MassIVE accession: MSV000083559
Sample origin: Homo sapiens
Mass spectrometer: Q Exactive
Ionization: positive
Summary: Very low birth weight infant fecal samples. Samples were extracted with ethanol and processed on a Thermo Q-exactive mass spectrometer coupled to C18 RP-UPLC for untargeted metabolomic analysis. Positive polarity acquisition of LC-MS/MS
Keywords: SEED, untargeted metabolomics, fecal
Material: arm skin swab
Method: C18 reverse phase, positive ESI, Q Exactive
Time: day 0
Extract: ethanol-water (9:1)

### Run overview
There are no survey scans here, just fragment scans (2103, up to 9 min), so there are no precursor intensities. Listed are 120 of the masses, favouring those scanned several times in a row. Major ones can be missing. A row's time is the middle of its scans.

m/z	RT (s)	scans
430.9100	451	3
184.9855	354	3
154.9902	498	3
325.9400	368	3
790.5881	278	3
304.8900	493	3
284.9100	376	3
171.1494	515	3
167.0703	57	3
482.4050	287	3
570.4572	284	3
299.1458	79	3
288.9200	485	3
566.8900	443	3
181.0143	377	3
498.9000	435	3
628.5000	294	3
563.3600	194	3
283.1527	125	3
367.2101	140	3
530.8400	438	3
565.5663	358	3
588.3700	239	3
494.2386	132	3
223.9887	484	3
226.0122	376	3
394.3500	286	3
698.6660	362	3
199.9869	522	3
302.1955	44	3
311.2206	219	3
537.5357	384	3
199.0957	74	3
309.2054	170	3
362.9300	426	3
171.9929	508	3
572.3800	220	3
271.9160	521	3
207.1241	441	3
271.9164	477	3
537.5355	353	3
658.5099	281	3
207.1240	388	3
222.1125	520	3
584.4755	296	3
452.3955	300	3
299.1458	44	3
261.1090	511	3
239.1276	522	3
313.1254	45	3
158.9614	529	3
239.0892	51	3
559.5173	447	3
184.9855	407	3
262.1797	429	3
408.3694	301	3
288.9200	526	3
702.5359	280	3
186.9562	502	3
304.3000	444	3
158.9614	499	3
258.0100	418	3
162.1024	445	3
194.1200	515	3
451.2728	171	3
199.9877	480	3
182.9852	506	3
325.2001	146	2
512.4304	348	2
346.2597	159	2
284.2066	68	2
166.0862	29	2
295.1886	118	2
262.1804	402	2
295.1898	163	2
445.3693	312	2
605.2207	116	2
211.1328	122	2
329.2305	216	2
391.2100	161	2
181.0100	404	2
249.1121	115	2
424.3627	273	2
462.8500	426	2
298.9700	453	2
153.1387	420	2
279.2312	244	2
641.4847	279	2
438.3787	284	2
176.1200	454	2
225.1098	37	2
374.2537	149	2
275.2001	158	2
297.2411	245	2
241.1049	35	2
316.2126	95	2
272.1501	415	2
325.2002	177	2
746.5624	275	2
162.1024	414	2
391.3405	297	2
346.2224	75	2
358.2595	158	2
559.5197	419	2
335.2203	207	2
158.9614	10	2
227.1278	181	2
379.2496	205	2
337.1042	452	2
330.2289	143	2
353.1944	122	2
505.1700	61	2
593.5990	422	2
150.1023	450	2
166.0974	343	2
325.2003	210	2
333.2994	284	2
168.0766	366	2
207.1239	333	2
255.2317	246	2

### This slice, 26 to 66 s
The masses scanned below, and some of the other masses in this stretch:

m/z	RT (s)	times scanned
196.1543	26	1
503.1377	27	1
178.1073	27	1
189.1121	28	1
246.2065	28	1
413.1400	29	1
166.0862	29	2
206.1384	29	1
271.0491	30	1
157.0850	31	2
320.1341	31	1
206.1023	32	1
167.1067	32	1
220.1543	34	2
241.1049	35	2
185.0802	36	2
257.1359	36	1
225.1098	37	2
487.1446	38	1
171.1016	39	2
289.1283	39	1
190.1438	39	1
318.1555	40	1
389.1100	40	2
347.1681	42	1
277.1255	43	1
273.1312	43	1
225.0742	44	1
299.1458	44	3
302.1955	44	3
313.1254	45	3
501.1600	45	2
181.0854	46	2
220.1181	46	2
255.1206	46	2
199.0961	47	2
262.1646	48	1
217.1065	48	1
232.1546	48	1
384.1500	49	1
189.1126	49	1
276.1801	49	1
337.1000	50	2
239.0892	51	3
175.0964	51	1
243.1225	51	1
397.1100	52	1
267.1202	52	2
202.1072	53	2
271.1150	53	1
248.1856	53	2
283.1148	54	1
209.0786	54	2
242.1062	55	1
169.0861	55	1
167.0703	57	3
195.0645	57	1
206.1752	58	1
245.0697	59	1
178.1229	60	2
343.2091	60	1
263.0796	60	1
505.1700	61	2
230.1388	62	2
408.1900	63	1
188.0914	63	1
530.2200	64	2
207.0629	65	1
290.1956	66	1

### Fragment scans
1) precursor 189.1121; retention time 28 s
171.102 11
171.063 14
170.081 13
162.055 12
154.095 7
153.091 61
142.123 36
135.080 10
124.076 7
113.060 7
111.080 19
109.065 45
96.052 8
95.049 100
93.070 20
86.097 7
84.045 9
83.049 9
Likely formula C9H16O4 ([M+H]+, ion C9H17O4+).
Peak assignments:
- 83.049 = C5H7O+
- 93.070 = C7H9+
- 95.049 = C6H7O+
- 109.065 = C7H9O+
- 111.080 = C7H11O+ (C2H6O3 lost)
- 113.060 = C6H9O2+ (C3H8O2 lost)
- 135.080 = C9H11O+ (3 H2O lost)
- 153.091 = C9H13O2+ (2 H2O lost)
- 171.102 = C9H15O3+ (H2O lost)

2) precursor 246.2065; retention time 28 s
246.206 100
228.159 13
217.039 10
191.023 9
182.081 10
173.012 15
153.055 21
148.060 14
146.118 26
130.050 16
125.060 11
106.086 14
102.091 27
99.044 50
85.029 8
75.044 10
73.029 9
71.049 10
Ion formula probably C13H28NO3+.
Peak assignments:
- 71.049 = C4H7O+
- 73.029 = C3H5O2+
- 75.044 = C3H7O2+
- 85.029 = C4H5O2+
- 99.044 = C5H7O2+
- 102.091 = C5H12NO+
- 106.086 = C4H12NO2+
- 125.060 = C7H9O2+
- 146.118 = C7H16NO2+
- 246.206 = C13H28NO3+ precursor

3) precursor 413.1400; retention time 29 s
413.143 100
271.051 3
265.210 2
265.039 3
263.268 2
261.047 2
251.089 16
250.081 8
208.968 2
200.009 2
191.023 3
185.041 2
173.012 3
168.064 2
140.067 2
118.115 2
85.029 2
Likely formula C17H26O10 ([M+Na]+, ion C17H26NaO10+).
Peak assignments:
- 85.029 = C4H5O2+
- 185.041 = C6H10NaO5+
- 250.081 = C11H15NaO5+•
- 251.089 = C11H16NaO5+
- 413.143 = C17H26NaO10+ precursor

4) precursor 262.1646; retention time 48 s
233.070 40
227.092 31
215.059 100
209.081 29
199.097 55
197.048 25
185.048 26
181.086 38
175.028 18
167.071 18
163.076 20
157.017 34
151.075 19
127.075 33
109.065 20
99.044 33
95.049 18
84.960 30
Likely formula C12H23NO5 ([M+H]+, ion C12H24NO5+). Class: Carboxylic acids and derivatives. This scan alone may not settle the call.
Peak assignments:
- 95.049 = C6H7O+
- 99.044 = C5H7O2+
- 109.065 = C7H9O+
- 127.075 = C7H11O2+
- 151.075 = C9H11O2+
- 163.076 = C10H11O2+
- 167.071 = C9H11O3+
- 181.086 = C10H13O3+
- 199.097 = C10H15O4+

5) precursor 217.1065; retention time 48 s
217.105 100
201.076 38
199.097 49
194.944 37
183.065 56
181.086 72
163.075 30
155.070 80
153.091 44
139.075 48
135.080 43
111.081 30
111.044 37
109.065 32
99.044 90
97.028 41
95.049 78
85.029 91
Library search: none. Formula candidates: C10H17O5+ 0.85. Under C10H17O5+: fragment formulas: 201.076 C9H13O5+, 199.097 C10H15O4+, 183.065 C9H11O4+, 181.086 C10H13O3+, 163.075 C10H11O2+, 155.070 C8H11O3+, 153.091 C9H13O2+, 139.075 C8H11O2+, 135.080 C9H11O+, 111.081 C7H11O+, 111.044 C6H7O2+, 109.065 C7H9O+, 99.044 C5H7O2+, 97.028 C5H5O2+, 95.049 C6H7O+, 85.029 C4H5O2+. Losses from the precursor: H2O to 199.097, 2 H2O to 181.086, 3 H2O to 163.075, CH2O2 + H2O to 153.091.

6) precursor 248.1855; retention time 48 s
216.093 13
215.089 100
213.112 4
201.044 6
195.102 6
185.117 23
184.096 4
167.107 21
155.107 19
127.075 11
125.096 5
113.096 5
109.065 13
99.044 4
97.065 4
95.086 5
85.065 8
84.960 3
Likely formula C12H22O4 ([M+NH4]+, ion C12H26NO4+).

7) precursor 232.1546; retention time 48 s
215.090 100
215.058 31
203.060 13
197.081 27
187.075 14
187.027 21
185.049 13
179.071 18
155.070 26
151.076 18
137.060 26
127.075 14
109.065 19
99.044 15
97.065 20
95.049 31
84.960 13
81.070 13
Likely formula C11H18O4 ([M+NH4]+, ion C11H22NO4+). Some main peaks are unassigned, so the spectrum may be mixed.

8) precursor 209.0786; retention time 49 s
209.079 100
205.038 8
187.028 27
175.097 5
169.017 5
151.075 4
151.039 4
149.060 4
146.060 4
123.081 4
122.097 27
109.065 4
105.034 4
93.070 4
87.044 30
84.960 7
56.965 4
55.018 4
Ion formula C9H14NaO4+; adduct and structure open. This ion alone may not settle the call.

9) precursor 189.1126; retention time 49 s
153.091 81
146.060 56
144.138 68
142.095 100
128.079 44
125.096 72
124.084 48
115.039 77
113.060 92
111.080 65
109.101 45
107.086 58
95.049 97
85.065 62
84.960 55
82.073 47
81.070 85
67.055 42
Likely formula C9H16O4 ([M+H]+, ion C9H17O4+).
Peak assignments:
- 67.055 = C5H7+
- 81.070 = C6H9+
- 85.065 = C5H9O+
- 95.049 = C6H7O+
- 107.086 = C8H11+
- 109.101 = C8H13+ (CH4O4 lost)
- 111.080 = C7H11O+ (C2H6O3 lost)
- 113.060 = C6H9O2+ (C3H8O2 lost)
- 115.039 = C5H7O3+ (C4H10O lost)
- 153.091 = C9H13O2+ (2 H2O lost)

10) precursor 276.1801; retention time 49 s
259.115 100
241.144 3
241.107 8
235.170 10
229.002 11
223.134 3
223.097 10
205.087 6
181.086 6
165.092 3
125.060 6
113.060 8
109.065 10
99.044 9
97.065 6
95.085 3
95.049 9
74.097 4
Ion formula probably C13H26NO5+. This ion alone may not settle the call. Some main peaks are unassigned, so the spectrum may be mixed.

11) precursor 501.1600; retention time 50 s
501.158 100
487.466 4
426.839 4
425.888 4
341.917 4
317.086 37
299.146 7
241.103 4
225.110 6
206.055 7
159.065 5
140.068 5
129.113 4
Likely formula C20H30O13 ([M+Na]+, ion C20H30NaO13+). This scan alone may not settle the call.
Peak assignments:
- 159.065 = C7H11O4+
- 206.055 = C9H11NaO4+•
- 225.110 = C10H18NaO4+
- 241.103 = C10H18NaO5+
- 299.146 = C13H24NaO6+
- 501.158 = C20H30NaO13+ precursor

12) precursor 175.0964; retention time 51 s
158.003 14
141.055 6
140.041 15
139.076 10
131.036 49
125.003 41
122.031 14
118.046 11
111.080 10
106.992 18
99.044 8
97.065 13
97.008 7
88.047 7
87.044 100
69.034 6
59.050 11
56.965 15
Likely formula C8H14O4 ([M+H]+, ion C8H15O4+). Some main peaks are unassigned, so the spectrum may be mixed.

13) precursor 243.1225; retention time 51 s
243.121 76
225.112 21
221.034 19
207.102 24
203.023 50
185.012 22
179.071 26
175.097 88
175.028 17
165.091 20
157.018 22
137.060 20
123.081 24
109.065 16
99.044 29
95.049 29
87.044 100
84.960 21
Ion formula probably C12H19O5+. This scan alone may not settle the call.
Peak assignments:
- 87.044 = C4H7O2+
- 95.049 = C6H7O+
- 99.044 = C5H7O2+
- 109.065 = C7H9O+
- 137.060 = C8H9O2+
- 165.091 = C10H13O2+ (C2H6O3 lost)
- 175.097 = C8H15O4+ (C4H4O lost)
- 179.071 = C10H11O3+
- 207.102 = C12H15O3+ (2 H2O lost)
- 225.112 = C12H17O4+ (H2O lost)
- 243.121 = C12H19O5+ precursor

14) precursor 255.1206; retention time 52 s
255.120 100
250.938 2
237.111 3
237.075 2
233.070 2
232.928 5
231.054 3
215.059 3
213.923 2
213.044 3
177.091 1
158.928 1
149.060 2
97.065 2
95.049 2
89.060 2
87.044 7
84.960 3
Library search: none. Formula: undetermined. Losses from the precursor: H2O to 237.111. Fragments with one fitting formula: 89.060 C4H9O2+, 87.044 C4H7O2+.

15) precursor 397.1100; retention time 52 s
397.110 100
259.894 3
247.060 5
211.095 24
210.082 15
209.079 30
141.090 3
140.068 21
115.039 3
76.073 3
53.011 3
Ion formula probably C16H22NaO10+. This scan alone may not settle the call.
Peak assignments:
- 115.039 = C5H7O3+
- 141.090 = C8H13O2+
- 209.079 = C9H14NaO4+
- 247.060 = C13H11O5+
- 397.110 = C16H22NaO10+ precursor

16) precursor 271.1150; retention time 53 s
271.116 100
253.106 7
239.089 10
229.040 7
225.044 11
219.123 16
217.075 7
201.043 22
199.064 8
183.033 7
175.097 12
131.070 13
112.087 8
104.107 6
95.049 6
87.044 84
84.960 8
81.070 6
Ion formula probably C11H20NaO6+.
Peak assignments:
- 81.070 = C6H9+
- 87.044 = C4H7O2+
- 95.049 = C6H7O+
- 131.070 = C6H11O3+
- 175.097 = C8H15O4+ (C3H5NaO2 lost)
- 219.123 = C10H19O5+ (CHNaO lost)
- 239.089 = C10H16NaO5+ (CH4O lost)
- 253.106 = C11H18NaO5+ (H2O lost)
- 271.116 = C11H20NaO6+ precursor

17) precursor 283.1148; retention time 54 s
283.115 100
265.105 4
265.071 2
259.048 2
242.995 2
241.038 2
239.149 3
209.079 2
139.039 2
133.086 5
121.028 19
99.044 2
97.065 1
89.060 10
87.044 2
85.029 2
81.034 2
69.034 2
Likely formula C12H20O6 ([M+Na]+, ion C12H20NaO6+).
Peak assignments:
- 69.034 = C4H5O+
- 81.034 = C5H5O+
- 85.029 = C4H5O2+
- 87.044 = C4H7O2+
- 89.060 = C4H9O2+
- 97.065 = C6H9O+
- 99.044 = C5H7O2+
- 121.028 = C7H5O2+
- 133.086 = C6H13O3+
- 139.039 = C7H7O3+
- 209.079 = C9H14NaO4+ (C3H6O2 lost)
- 265.105 = C12H18NaO5+ (H2O lost)
- 283.115 = C12H20NaO6+ precursor

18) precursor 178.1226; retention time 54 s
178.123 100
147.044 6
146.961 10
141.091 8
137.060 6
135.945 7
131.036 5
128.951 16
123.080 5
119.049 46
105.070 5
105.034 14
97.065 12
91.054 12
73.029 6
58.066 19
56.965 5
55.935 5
Likely formula C11H16NO ([M]+, ion C11H16NO+).
Structure candidates for C11H16NO [M]+, most likely first:
- 0.25 trimethyl(phenacyl)azanium, C[N+](C)(C)CC(=O)c1ccccc1
- 0.75 not listed
Peak assignments:
- 58.066 = C3H8N+
- 91.054 = C7H7+ (C4H9NO lost)
- 97.065 = C6H9O+ (C5H7N lost)
- 105.034 = C7H5O+ (C4H11N lost)
- 105.070 = C8H9+ (C3H7NO lost)
- 119.049 = C8H7O+ (C3H9N lost)
- 178.123 = C11H16NO+ precursor

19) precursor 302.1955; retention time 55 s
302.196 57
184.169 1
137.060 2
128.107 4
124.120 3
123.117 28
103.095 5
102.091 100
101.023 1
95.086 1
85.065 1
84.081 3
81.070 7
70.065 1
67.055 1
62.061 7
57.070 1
Tentatively CC1(C)CC(OC(=O)CCC(=O)O)CC(C)(C)N1CCO (C15H27NO5, [M+H]+).
Structure candidates for C15H27NO5 [M+H]+, most likely first:
- 0.66 CC1(C)CC(OC(=O)CCC(=O)O)CC(C)(C)N1CCO
- 0.05 CC1(C)CC(O)CC(C)(C)N1CCOC(=O)CCC(=O)O
- 0.04 CCON1C(C)(C)CC(OC(=O)CCC(=O)O)CC1(C)C
- 0.03 CC(O)N1C(C)(C)CC(OC(=O)CCC(=O)O)CC1(C)C
- 0.22 not listed
Peak assignments:
- 62.061 = C2H8NO+
- 81.070 = C6H9+
- 102.091 = C5H12NO+
- 123.117 = C9H15+
- 302.196 = C15H28NO5+ precursor

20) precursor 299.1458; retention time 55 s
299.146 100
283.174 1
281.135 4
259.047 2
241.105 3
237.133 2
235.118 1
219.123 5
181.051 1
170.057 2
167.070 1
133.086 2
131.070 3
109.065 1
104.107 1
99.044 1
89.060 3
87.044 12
Ion formula probably C13H24NaO6+. This scan alone may not settle the call.
Peak assignments:
- 87.044 = C4H7O2+
- 89.060 = C4H9O2+
- 99.044 = C5H7O2+
- 109.065 = C7H9O+
- 131.070 = C6H11O3+
- 133.086 = C6H13O3+
- 219.123 = C10H19O5+ (C3H5NaO lost)
- 235.118 = C10H19O6+ (C3H5Na lost)
- 237.133 = C10H21O6+ (C3H3Na lost)
- 241.105 = C10H18NaO5+ (C3H6O lost)
- 281.135 = C13H22NaO5+ (H2O lost)
- 299.146 = C13H24NaO6+ precursor

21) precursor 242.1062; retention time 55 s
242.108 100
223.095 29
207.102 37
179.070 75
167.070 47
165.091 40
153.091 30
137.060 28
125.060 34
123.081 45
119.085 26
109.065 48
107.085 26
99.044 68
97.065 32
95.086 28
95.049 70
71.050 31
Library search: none. Formula: undetermined. Fragments with one fitting formula: 119.085 C9H11+, 107.085 C8H11+, 95.086 C7H11+, 71.050 C4H7O+.

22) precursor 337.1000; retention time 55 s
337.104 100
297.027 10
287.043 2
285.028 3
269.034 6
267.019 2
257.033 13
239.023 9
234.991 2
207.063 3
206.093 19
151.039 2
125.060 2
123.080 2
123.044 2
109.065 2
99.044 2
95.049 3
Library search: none. Formula: undetermined. Fragments with one fitting formula: 109.065 C7H9O+.

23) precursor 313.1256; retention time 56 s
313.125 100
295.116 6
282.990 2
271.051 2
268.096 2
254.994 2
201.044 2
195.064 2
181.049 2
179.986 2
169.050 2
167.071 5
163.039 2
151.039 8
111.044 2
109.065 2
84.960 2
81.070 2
Ion formula probably C13H22NaO7+.
Peak assignments:
- 81.070 = C6H9+
- 109.065 = C7H9O+
- 111.044 = C6H7O2+
- 151.039 = C8H7O3+
- 163.039 = C9H7O3+
- 167.071 = C9H11O3+
- 169.050 = C8H9O4+
- 295.116 = C13H20NaO6+ (H2O lost)
- 313.125 = C13H22NaO7+ precursor

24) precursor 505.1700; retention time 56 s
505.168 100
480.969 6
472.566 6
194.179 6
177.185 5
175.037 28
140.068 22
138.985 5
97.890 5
Ion formula probably C23H30NaO11+. This scan alone may not settle the call.

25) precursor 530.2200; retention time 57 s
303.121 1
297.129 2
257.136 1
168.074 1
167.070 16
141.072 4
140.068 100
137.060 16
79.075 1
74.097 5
Ion formula probably C24H36NO12+. This ion alone may not settle the call. Some main peaks are unassigned, so the spectrum may be mixed.

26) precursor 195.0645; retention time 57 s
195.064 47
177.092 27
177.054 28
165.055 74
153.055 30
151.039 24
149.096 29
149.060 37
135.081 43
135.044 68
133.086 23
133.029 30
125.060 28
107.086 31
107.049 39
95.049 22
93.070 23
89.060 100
Ion formula C10H11O4+; adduct and structure open.
Peak assignments:
- 93.070 = C7H9+
- 95.049 = C6H7O+
- 107.049 = C7H7O+ (C3H4O3 lost)
- 107.086 = C8H11+ (C2O4 lost)
- 125.060 = C7H9O2+ (C3H2O2 lost)
- 133.029 = C8H5O2+ (C2H6O2 lost)
- 135.044 = C8H7O2+ (C2H4O2 lost)
- 149.060 = C9H9O2+ (CH2O2 lost)
- 151.039 = C8H7O3+ (C2H4O lost)
- 153.055 = C8H9O3+ (C2H2O lost)
- 165.055 = C9H9O3+ (CH2O lost)
- 177.054 = C10H9O3+ (H2O lost)
- 195.064 = C10H11O4+ precursor

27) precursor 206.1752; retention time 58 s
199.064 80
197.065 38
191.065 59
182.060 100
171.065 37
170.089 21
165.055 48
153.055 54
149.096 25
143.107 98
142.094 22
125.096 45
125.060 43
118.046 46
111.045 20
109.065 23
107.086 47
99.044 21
Likely formula C10H20O3 ([M+NH4]+, ion C10H24NO3+). Some main peaks are unassigned, so the spectrum may be mixed.

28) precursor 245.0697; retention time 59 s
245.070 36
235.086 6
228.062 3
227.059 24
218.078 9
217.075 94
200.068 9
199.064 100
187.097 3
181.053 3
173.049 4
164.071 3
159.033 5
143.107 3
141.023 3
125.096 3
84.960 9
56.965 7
Reads as metal adduct ion.

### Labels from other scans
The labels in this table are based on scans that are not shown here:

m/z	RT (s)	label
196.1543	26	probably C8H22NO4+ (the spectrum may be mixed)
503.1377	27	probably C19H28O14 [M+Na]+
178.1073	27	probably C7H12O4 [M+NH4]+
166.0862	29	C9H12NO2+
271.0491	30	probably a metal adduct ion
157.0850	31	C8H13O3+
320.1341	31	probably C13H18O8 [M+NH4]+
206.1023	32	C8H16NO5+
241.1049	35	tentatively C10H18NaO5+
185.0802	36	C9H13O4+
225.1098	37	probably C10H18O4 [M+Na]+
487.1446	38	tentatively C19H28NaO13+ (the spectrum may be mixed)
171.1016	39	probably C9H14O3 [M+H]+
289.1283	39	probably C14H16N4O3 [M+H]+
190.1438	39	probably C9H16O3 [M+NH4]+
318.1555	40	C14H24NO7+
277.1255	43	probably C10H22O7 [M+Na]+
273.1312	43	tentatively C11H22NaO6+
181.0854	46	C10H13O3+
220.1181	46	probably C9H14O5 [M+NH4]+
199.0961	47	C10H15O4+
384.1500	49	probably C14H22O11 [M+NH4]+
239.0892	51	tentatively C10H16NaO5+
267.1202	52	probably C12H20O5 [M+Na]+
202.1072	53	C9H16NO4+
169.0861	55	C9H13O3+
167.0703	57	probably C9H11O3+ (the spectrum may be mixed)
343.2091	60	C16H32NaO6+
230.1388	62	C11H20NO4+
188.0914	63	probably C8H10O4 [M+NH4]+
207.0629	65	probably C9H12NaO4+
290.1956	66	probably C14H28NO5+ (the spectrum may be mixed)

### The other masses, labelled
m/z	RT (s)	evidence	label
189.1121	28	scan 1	probably C9H16O4 [M+H]+
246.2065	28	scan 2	tentatively C13H28NO3+
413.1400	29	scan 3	probably C17H26O10 [M+Na]+
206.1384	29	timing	probably [M+NH4]+ of the molecule that gives 189.1121 (C9H16O4)
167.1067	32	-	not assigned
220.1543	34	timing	probably [M+NH4]+ of the molecule that gives 225.1098 (C10H18O4)
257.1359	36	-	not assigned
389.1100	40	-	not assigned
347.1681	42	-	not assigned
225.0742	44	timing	probably [M+Na]+ of the molecule that gives 220.1181 (C9H14O5)
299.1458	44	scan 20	tentatively C13H24NaO6+
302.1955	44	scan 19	tentatively CC1(C)CC(OC(=O)CCC(=O)O)CC(C)(C)N1CCO, C15H27NO5 [M+H]+, usually a lab contaminant
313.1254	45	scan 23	tentatively C13H22NaO7+
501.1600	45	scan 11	probably C20H30O13 [M+Na]+
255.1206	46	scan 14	not assigned
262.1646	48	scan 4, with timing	probably [M+NH4]+ of the molecule that gives 267.1202 (C12H20O5)
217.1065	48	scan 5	not assigned
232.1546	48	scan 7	probably C11H18O4 [M+NH4]+ (the spectrum may be mixed)
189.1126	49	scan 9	probably C9H16O4 [M+H]+
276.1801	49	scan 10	tentatively C13H26NO5+ (the spectrum may be mixed)
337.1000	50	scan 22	not assigned
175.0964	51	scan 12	probably C8H14O4 [M+H]+ (the spectrum may be mixed)
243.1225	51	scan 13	tentatively C12H19O5+
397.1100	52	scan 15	tentatively C16H22NaO10+
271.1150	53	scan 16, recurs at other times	tentatively C11H20NaO6+ (perhaps background, or a peak's tail)
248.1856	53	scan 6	probably C12H22O4 [M+NH4]+
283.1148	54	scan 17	probably C12H20O6 [M+Na]+
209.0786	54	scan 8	probably C9H14NaO4+
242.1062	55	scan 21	not assigned
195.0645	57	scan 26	C10H11O4+
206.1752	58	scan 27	probably C10H20O3 [M+NH4]+ (the spectrum may be mixed)
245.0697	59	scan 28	probably a metal adduct ion
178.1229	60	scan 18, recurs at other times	probably C11H16NO [M]+ (perhaps background, or a peak's tail)
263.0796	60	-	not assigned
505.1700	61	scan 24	tentatively C23H30NaO11+
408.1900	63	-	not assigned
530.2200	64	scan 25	tentatively C24H36NO12+ (the spectrum may be mixed)

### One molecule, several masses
- At 28 s, 2 masses probably come from one molecule, C9H16O4: 189.1121 [M+H]+ and 206.1384 [M+NH4]+.
- At 37 s, 2 masses probably come from one molecule, C10H18O4: 225.1098 [M+Na]+ and 220.1543 [M+NH4]+.
- At 46 s, 2 masses probably come from one molecule, C9H14O5: 220.1181 [M+NH4]+ and 225.0742 [M+Na]+.
- At 52 s, 2 masses probably come from one molecule, C12H20O5: 267.1202 [M+Na]+ and 262.1646 [M+NH4]+.